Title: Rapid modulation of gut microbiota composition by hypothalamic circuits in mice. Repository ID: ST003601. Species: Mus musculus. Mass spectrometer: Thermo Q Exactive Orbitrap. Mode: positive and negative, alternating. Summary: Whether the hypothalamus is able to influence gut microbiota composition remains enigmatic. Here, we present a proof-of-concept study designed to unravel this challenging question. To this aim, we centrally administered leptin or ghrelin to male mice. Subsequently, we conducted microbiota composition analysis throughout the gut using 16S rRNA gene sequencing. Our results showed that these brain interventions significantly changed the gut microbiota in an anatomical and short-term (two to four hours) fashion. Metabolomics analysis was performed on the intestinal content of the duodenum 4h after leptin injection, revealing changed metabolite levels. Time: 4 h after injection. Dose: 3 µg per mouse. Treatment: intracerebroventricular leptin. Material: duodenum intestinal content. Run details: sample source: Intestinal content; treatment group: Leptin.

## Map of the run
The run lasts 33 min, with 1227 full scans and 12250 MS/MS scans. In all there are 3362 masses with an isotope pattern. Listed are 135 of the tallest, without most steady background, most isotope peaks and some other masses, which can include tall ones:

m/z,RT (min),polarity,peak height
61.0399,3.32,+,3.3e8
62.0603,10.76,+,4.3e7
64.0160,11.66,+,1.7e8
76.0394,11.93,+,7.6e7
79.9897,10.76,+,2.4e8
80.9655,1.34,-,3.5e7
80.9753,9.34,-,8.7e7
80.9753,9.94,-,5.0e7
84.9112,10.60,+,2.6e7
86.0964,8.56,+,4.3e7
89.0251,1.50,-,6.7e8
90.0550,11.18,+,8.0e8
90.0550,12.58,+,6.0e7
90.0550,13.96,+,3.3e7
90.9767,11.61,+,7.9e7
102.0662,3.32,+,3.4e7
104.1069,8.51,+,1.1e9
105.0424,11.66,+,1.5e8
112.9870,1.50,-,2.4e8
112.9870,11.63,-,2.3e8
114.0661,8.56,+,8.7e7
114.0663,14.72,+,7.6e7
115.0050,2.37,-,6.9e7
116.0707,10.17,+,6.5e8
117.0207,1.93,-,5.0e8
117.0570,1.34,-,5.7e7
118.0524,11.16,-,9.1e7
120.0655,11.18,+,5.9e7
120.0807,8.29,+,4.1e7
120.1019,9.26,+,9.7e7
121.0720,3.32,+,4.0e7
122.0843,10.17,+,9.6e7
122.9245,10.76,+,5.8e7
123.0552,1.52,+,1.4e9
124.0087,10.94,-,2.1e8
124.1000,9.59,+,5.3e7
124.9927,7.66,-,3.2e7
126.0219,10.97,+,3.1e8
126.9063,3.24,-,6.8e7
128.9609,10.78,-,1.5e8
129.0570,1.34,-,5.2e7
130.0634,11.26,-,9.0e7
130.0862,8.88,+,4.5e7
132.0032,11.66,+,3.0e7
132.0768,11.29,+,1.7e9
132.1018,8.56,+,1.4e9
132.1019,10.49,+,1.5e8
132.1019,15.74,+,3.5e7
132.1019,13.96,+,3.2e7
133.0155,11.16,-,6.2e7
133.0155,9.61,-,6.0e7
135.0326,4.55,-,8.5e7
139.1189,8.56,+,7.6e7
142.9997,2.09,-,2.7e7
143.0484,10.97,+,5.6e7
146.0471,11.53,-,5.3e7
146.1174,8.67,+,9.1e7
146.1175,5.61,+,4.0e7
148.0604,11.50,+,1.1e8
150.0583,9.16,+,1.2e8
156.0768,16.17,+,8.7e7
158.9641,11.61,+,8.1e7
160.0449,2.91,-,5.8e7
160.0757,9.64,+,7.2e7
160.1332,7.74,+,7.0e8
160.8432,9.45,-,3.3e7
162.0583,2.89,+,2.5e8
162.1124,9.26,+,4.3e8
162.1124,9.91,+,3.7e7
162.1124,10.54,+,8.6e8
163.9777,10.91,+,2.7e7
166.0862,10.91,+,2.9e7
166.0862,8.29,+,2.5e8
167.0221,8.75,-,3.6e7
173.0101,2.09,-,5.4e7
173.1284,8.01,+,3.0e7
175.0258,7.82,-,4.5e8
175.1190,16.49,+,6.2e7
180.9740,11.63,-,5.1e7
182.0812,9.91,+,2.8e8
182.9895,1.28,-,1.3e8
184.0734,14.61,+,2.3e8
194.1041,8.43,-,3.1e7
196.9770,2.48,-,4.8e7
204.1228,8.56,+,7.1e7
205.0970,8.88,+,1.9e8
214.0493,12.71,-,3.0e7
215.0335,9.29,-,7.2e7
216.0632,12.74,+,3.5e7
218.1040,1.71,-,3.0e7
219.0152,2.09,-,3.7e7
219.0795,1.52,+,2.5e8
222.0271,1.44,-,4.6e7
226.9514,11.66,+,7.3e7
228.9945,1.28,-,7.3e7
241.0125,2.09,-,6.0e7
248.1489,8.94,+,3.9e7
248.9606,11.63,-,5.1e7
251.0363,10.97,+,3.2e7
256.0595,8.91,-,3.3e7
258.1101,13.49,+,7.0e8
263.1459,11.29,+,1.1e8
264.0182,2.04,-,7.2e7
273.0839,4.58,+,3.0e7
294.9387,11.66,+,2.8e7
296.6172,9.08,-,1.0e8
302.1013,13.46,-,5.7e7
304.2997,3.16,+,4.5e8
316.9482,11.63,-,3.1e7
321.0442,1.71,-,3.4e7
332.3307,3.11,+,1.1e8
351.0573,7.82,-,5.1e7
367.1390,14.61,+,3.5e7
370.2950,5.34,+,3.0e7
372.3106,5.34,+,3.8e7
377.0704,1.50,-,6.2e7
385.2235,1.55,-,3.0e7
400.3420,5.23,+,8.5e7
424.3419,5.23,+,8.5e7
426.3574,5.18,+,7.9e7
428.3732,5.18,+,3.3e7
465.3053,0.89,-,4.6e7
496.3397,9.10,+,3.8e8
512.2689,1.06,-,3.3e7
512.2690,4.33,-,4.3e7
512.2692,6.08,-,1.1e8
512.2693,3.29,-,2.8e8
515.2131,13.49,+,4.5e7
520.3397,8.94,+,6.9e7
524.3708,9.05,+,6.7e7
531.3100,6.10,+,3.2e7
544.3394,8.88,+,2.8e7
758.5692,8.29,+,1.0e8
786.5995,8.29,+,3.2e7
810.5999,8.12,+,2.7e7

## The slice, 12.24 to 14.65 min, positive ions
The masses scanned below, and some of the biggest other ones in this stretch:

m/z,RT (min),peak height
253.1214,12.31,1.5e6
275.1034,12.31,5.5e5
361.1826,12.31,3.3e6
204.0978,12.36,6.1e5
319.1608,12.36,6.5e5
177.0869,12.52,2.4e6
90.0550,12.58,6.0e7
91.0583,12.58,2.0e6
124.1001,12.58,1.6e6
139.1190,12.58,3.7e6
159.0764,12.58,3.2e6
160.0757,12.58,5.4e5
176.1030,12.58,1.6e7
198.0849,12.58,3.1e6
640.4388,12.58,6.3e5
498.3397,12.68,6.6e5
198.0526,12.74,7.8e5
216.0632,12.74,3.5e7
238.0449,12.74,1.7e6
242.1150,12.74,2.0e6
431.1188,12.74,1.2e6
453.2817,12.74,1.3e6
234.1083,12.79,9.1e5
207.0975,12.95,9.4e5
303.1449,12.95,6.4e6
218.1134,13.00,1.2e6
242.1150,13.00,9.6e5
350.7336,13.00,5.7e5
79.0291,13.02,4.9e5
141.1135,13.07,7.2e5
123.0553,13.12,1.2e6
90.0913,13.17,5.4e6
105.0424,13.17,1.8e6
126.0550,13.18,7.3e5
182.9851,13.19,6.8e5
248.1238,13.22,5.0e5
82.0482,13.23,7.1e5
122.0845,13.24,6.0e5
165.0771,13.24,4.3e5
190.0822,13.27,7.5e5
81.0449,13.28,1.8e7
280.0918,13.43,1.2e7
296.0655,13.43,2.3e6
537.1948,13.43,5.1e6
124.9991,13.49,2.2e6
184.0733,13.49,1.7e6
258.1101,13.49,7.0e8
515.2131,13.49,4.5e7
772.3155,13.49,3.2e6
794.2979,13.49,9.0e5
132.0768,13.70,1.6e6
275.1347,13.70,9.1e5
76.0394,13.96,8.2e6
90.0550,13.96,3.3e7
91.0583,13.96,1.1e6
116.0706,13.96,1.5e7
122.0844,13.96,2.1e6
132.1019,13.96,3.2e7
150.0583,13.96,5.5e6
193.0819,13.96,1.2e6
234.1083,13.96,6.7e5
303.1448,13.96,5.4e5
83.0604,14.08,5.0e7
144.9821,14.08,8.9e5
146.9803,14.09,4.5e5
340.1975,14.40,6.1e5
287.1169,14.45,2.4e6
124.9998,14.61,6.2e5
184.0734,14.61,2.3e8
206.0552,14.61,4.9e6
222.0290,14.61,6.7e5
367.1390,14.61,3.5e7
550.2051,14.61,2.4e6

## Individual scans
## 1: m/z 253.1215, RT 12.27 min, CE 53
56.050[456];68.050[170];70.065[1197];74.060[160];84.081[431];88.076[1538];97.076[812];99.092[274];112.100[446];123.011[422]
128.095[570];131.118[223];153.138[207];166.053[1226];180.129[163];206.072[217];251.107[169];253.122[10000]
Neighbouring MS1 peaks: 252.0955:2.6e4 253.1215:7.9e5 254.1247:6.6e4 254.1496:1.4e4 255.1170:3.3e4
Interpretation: [M+H]+ of C9H20N2O4S, probably HEPPS, O=S(=O)(O)CCCN1CCN(CCO)CC1. Estimated probability 0.80. Likely class: Diazinanes.
Peak assignments:
  253.122 precursor
  166.053 C5H12NO3S+
  153.138 C9H17N2+
  131.118 C6H15N2O+
  123.011 C3H7O3S+
  99.092 C5H11N2+
  97.076 C5H9N2+
  88.076 C4H10NO+
  84.081 C5H10N+
  74.060 C3H8NO+
  70.065 C4H8N+
  68.050 C4H6N+
  56.050 C3H6N+
Candidates for C9H20N2O4S [M+H]+, with the chance of each:
  HEPPS, O=S(=O)(O)CCCN1CCN(CCO)CC1 80%
  other 20%

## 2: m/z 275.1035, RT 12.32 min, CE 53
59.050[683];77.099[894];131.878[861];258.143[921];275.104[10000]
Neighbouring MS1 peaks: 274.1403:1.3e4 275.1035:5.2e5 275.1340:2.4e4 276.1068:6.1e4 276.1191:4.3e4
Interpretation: Appears at about the same time as scan 1, and together they fit one molecule, C9H20N2O4S, as [M+H]+ there and [M+Na]+ here. That would make the ion C9H20N2NaO4S+.

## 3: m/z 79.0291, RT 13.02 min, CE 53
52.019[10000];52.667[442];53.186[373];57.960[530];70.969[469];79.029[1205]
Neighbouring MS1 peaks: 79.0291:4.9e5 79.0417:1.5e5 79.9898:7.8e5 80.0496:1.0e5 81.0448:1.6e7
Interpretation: Ion C4H3N2+, likely [M+H]+ of C4H2N2; structure open. Estimated probability 0.75.
Peak assignments:
  79.029 precursor
  52.019 C3H2N+
Candidates for C4H2N2 [M+H]+, with the chance of each:
  fumaronitrile, N#CC=CC#N 13%
  2,6-diazabicyclo[2.2.0]hexa-1(6),2,4-triene, c1nc2ncc1-2 3%
  other 84%

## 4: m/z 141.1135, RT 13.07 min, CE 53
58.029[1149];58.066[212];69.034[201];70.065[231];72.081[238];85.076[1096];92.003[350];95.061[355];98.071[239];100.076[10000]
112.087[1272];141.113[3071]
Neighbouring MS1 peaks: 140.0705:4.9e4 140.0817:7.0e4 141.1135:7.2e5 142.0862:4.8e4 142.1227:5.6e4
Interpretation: The ion is C6H13N4+.

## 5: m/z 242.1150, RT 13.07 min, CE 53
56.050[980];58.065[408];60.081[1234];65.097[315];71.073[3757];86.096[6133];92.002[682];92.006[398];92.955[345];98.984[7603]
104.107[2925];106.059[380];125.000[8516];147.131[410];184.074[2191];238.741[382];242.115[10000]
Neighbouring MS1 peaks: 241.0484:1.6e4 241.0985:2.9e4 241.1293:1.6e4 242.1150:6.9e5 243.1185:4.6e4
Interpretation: Ion C8H21NO5P+, likely [M]+ of C8H21NO5P; structure open. Estimated probability 0.72.
Peak assignments:
  242.115 precursor
  184.074 C5H15NO4P+
  125.000 C2H6O4P+
  104.107 C5H14NO+
  98.984 H4O4P+
  86.096 C5H12N+
  60.081 C3H10N+
  58.065 C3H8N+
  56.050 C3H6N+

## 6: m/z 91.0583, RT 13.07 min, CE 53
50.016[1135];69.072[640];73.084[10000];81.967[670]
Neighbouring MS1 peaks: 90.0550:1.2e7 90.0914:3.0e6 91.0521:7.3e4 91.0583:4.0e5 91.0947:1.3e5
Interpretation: The ion is C3H8NO2+. The selected precursor is its M+1 isotope peak.

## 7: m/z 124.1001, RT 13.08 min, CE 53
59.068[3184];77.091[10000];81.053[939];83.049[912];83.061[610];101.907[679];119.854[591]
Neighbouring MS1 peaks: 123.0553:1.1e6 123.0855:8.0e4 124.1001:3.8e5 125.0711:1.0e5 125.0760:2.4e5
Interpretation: Small ions: 83.061 C4H7N2+.

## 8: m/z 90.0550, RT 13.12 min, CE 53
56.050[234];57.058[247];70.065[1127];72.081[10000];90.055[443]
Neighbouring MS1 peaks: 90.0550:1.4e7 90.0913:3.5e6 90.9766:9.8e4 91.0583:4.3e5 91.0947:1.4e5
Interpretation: The ion is C3H8NO2+. Much of the strong signal is not assigned to this ion.

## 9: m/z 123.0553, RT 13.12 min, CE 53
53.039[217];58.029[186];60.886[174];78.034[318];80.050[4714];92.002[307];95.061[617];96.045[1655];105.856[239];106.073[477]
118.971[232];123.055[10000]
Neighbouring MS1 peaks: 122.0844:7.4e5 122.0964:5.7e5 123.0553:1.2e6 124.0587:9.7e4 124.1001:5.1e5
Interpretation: Tentatively Nicotinamide, NC(=O)c1cccnc1 (C6H6N2O, [M+H]+). Estimated probability 0.63. Likely class: Pyridines and derivatives.
Peak assignments:
  123.055 precursor
  96.045 C5H6NO+
  95.061 C5H7N2+
  80.050 C5H6N+
  78.034 C5H4N+
  53.039 C4H5+
Candidates for C6H6N2O [M+H]+, with the chance of each:
  Nicotinamide, NC(=O)c1cccnc1 63%
  other 37%

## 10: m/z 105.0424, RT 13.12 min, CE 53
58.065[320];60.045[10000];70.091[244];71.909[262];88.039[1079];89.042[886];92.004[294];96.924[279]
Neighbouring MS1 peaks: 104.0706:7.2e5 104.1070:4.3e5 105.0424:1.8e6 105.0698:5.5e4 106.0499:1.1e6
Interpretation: Tentative composition C4H6N2Na+. Another ion of the same compound would help confirm this. Much of the strong signal is not assigned to this ion.

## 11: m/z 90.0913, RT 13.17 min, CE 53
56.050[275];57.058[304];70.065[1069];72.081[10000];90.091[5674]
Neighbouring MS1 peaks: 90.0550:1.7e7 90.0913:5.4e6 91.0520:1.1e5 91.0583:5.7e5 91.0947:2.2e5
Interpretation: [M+H]+ of C4H11NO, probably Dimethylethanolamine, CN(C)CCO. Estimated probability 0.77. Likely class: Organonitrogen compounds. The spectrum may be mixed.
Peak assignments:
  90.091 precursor
  72.081 C4H10N+
Candidates for C4H11NO [M+H]+, with the chance of each:
  Dimethylethanolamine, CN(C)CCO 77%
  other 23%

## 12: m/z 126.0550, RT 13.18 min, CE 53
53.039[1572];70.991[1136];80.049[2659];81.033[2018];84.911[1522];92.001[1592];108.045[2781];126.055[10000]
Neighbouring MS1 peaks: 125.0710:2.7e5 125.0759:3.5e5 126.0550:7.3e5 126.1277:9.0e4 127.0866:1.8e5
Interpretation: Ion C6H8NO2+, likely [M+H]+ of C6H7NO2; structure open. Estimated probability 0.96.
Peak assignments:
  126.055 precursor
  108.045 C6H6NO+
  81.033 C5H5O+
  80.049 C5H6N+
  53.039 C4H5+
Candidates for C6H7NO2 [M+H]+, with the chance of each:
  4-Aminocatechol, Nc1ccc(O)c(O)c1 6%
  3-aminobenzene-1,2-diol, Nc1cccc(O)c1O 4%
  other 90%

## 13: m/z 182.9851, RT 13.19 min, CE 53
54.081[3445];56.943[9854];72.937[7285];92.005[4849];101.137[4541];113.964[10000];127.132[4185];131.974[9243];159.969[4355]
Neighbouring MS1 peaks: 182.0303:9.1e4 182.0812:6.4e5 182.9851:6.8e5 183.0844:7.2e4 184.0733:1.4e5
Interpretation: Reads as inorganic or metal-containing ion. Estimated probability 0.65.

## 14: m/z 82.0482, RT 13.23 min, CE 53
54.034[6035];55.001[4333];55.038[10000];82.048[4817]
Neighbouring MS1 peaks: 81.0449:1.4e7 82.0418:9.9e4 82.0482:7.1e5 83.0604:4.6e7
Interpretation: The ion is C4H5N2+. The selected precursor is its M+1 isotope peak.

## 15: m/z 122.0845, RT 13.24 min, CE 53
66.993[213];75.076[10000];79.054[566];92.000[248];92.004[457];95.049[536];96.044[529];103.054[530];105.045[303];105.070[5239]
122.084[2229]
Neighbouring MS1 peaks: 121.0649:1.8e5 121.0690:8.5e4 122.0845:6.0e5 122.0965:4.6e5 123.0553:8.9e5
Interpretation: Small ions: 79.054 C6H7+.

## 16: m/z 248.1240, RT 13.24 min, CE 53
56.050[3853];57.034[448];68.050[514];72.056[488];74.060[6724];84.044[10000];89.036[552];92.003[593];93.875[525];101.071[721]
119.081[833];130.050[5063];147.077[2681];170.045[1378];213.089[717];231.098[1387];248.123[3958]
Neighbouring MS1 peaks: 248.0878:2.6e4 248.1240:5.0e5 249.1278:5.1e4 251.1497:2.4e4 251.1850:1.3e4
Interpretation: [M+H]+ of C9H17N3O5; a weak lead is H-thr-gln-oh, CC(O)C(N)C(=O)NC(CCC(N)=O)C(=O)O or something close to it. Estimated probability 0.56. Likely class: Carboxylic acids and derivatives.
Peak assignments:
  248.123 precursor
  231.098 C9H15N2O5+
  170.045 C7H8NO4+
  147.077 C5H11N2O3+
  130.050 C5H8NO3+
  119.081 C4H11N2O2+
  101.071 C4H9N2O+
  84.044 C4H6NO+
  74.060 C3H8NO+
  68.050 C4H6N+
  57.034 C3H5O+
  56.050 C3H6N+

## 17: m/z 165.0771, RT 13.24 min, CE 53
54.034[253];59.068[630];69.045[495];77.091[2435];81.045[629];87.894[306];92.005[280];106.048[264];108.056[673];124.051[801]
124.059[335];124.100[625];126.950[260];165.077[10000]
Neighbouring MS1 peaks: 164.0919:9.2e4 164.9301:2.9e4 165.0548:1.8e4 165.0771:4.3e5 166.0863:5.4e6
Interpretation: Tentative composition C7H9N4O+.

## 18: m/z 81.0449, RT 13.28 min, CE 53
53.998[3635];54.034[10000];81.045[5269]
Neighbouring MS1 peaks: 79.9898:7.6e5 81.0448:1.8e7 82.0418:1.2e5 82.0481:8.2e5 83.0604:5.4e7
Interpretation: Ion C4H5N2+, likely [M+H]+ of C4H4N2; structure open. Estimated probability 0.88.
Peak assignments:
  81.045 precursor
  54.034 C3H4N+
Candidates for C4H4N2 [M+H]+, with the chance of each:
  Pyrimidine, c1cncnc1 15%
  Pyridazine, c1ccnnc1 7%
  Pyrazine, c1cnccn1 7%
  other 71%

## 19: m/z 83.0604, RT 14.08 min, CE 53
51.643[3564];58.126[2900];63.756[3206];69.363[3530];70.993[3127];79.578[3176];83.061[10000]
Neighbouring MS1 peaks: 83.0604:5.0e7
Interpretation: The ion is C4H7N2+. This scan alone may not settle the call. Much of the strong signal is not assigned to this ion.

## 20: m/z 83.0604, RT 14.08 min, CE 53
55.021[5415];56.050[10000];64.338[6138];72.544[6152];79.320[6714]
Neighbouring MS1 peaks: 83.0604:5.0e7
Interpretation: The ion is C4H7N2+. This scan alone may not settle the call. Much of the strong signal is not assigned to this ion.

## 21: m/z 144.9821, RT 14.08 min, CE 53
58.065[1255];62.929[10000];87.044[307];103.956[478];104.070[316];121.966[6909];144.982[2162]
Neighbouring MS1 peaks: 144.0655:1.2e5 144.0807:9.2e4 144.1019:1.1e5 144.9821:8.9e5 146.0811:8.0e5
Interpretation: Reads as inorganic or metal-containing ion. Estimated probability 0.80.

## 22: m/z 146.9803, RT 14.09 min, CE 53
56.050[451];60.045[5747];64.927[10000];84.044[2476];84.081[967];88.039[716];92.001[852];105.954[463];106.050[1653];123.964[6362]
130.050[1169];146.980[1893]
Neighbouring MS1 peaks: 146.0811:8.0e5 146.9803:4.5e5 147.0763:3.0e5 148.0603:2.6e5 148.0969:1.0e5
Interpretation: Reads as inorganic or metal-containing ion. Estimated probability 0.80.

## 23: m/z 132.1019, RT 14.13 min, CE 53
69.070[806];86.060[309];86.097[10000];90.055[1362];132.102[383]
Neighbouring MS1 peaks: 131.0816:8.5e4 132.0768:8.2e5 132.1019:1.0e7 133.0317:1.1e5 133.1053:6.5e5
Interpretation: [M+H]+ of C6H13NO2; a weak lead is Leucine, CC(C)CC(N)C(=O)O or something close to it. Estimated probability 0.55. Likely class: Carboxylic acids and derivatives.
Peak assignments:
  132.102 precursor
  90.055 C3H8NO2+
  86.097 C5H12N+
  69.070 C5H9+

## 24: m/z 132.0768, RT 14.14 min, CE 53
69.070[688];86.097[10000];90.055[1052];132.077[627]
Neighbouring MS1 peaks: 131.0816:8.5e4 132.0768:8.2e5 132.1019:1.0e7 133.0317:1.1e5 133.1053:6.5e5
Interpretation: The ion is C4H10N3O2+. Much of the strong signal is not assigned to this ion. The spectrum may be mixed.

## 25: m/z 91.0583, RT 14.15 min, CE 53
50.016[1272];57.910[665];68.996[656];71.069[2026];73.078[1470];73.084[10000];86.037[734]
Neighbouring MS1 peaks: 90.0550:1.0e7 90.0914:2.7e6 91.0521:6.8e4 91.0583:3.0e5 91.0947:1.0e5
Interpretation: The ion is C3H8NO2+. The selected precursor is its M+1 isotope peak.

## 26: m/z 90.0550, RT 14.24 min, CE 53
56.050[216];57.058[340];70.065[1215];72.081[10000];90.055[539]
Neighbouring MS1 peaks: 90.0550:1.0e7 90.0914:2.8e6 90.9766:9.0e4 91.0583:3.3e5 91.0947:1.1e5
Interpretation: Appears at about the same time as scan 23, which has this ion among its fragments, so it may be a piece broken off in the ion source. Without that clue: Tentative composition C3H8NO2+. Much of the strong signal is not assigned to this ion.

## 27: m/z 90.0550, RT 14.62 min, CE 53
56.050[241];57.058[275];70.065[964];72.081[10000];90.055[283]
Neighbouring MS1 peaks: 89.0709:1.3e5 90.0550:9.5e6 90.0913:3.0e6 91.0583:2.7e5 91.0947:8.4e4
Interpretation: This mass peaks at the same time as that of scan 23, whose fragments include this mass, so it may be a piece broken off in the ion source. From this scan alone: Tentative composition C3H8NO2+. Much of the strong signal is not assigned to this ion.

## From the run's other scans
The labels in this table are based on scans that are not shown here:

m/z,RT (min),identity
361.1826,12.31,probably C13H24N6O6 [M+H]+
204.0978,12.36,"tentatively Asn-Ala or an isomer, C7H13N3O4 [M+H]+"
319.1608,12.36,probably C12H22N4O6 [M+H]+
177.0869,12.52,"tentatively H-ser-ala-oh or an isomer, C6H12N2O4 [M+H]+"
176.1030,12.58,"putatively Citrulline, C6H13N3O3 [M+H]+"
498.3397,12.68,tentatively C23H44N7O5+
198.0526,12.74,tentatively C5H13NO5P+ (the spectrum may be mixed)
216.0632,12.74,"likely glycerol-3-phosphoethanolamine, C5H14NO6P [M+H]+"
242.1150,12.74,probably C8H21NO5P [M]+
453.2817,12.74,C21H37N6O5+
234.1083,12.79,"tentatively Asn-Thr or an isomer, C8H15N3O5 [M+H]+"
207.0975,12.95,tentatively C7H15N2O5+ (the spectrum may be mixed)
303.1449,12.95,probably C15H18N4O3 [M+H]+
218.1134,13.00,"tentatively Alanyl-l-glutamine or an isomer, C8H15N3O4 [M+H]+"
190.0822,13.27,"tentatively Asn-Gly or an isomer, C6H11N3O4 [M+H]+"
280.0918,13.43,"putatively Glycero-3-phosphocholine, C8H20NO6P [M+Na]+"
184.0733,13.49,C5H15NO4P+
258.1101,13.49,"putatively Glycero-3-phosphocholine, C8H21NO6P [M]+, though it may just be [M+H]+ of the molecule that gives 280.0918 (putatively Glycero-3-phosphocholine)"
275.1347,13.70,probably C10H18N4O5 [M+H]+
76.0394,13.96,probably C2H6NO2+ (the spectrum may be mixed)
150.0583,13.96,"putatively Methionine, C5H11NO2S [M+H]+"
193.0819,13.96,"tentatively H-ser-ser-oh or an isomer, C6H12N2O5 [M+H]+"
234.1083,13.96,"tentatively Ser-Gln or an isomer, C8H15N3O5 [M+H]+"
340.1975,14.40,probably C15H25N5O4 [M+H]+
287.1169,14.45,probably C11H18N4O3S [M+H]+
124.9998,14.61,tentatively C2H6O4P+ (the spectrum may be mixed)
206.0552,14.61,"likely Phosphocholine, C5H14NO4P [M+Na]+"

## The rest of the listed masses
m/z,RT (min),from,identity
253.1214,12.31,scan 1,"likely HEPPS, C9H20N2O4S [M+H]+"
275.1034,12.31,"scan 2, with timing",probably [M+Na]+ of the molecule that gives 253.1214 (likely HEPPS)
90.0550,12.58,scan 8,probably C3H8NO2+ (the spectrum may be mixed)
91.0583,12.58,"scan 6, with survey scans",probably an isotope peak of 90.0550
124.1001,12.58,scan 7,unknown
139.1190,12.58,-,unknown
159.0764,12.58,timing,probably [M+H-NH3]+ of the molecule that gives 176.1030 (putatively Citrulline)
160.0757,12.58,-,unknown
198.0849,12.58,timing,probably [M+Na]+ of the molecule that gives 176.1030 (putatively Citrulline)
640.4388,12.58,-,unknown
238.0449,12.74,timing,probably [M+Na]+ of the molecule that gives 216.0632 (likely glycerol-3-phosphoethanolamine)
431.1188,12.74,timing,probably [2M+H]+ of the molecule that gives 216.0632 (likely glycerol-3-phosphoethanolamine)
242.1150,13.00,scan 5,probably C8H21NO5P [M]+
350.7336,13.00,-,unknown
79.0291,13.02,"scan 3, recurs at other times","probably C4H2N2 [M+H]+ (perhaps background, or a peak's tail)"
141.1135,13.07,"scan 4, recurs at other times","probably C6H13N4+ (perhaps background, or a peak's tail)"
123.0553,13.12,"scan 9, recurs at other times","tentatively Nicotinamide, C6H6N2O [M+H]+ (perhaps background, or a peak's tail)"
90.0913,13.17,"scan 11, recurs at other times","likely Dimethylethanolamine, C4H11NO [M+H]+ (the spectrum may be mixed) (perhaps background, or a peak's tail)"
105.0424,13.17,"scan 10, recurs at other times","tentatively C4H6N2Na+ (the spectrum may be mixed) (perhaps background, or a peak's tail)"
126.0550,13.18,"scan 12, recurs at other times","probably C6H7NO2 [M+H]+ (perhaps background, or a peak's tail)"
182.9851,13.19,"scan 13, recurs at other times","probably an inorganic or metal-containing ion (perhaps background, or a peak's tail)"
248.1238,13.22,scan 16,"tentatively H-thr-gln-oh or an isomer, C9H17N3O5 [M+H]+"
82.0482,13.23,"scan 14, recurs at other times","perhaps an isotope peak of C4H5N2+ (perhaps background, or a peak's tail)"
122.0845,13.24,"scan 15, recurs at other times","unknown (perhaps background, or a peak's tail)"
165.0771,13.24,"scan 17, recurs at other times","tentatively C7H9N4O+ (perhaps background, or a peak's tail)"
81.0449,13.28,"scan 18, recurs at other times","probably C4H4N2 [M+H]+ (perhaps background, or a peak's tail)"
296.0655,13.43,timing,probably [M+K]+ of the molecule that gives 280.0918 (putatively Glycero-3-phosphocholine)
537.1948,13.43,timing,probably [2M+Na]+ of the molecule that gives 280.0918 (putatively Glycero-3-phosphocholine)
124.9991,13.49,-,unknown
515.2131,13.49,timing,probably [2M+H]+ of the molecule that gives 280.0918 (putatively Glycero-3-phosphocholine)
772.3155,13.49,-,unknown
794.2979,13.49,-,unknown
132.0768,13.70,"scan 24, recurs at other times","probably C4H10N3O2+ (the spectrum may be mixed) (perhaps background, or a peak's tail)"
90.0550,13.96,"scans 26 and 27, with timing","C3H8NO2+, probably an in-source fragment of the molecule that gives 132.1019 (tentatively Leucine or an isomer)"
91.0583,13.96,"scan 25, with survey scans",probably an isotope peak of 90.0550
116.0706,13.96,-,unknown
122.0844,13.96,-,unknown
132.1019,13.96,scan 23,"tentatively Leucine or an isomer, C6H13NO2 [M+H]+"
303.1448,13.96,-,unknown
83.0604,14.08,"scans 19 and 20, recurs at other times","probably C4H7N2+ (the spectrum may be mixed) (perhaps background, or a peak's tail)"
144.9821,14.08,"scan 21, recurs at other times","probably an inorganic or metal-containing ion (perhaps background, or a peak's tail)"
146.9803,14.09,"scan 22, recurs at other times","probably an inorganic or metal-containing ion (perhaps background, or a peak's tail)"
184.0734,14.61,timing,probably [M+H]+ of the molecule that gives 206.0552 (likely Phosphocholine)
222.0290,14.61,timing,probably [M+K]+ of the molecule that gives 206.0552 (likely Phosphocholine)
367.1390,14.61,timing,probably [2M+H]+ of the molecule that gives 206.0552 (likely Phosphocholine)
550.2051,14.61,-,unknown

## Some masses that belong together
- At 12.31 min, 2 masses probably come from one molecule, likely HEPPS (C9H20N2O4S): 253.1214 [M+H]+ and 275.1034 [M+Na]+.
- At 12.58 min, 3 masses probably come from one molecule, putatively Citrulline (C6H13N3O3): 176.1030 [M+H]+, 198.0849 [M+Na]+ and 159.0764 [M+H-NH3]+.
- At 12.74 min, 3 masses probably come from one molecule, likely glycerol-3-phosphoethanolamine (C5H14NO6P): 216.0632 [M+H]+, 238.0449 [M+Na]+ and 431.1188 [2M+H]+.
- At 13.43 min, 4 masses probably come from one molecule, putatively Glycero-3-phosphocholine (C8H20NO6P): 280.0918 [M+Na]+, 296.0655 [M+K]+, 515.2131 [2M+H]+ and 537.1948 [2M+Na]+.
- At 13.96 min, 2 masses probably come from one molecule, tentatively Leucine or an isomer (C6H13NO2): 132.1019 [M+H]+ and 90.0550 fragment.
- At 14.61 min, 4 masses probably come from one molecule, likely Phosphocholine (C5H14NO4P): 206.0552 [M+Na]+, 184.0734 [M+H]+, 222.0290 [M+K]+ and 367.1390 [2M+H]+.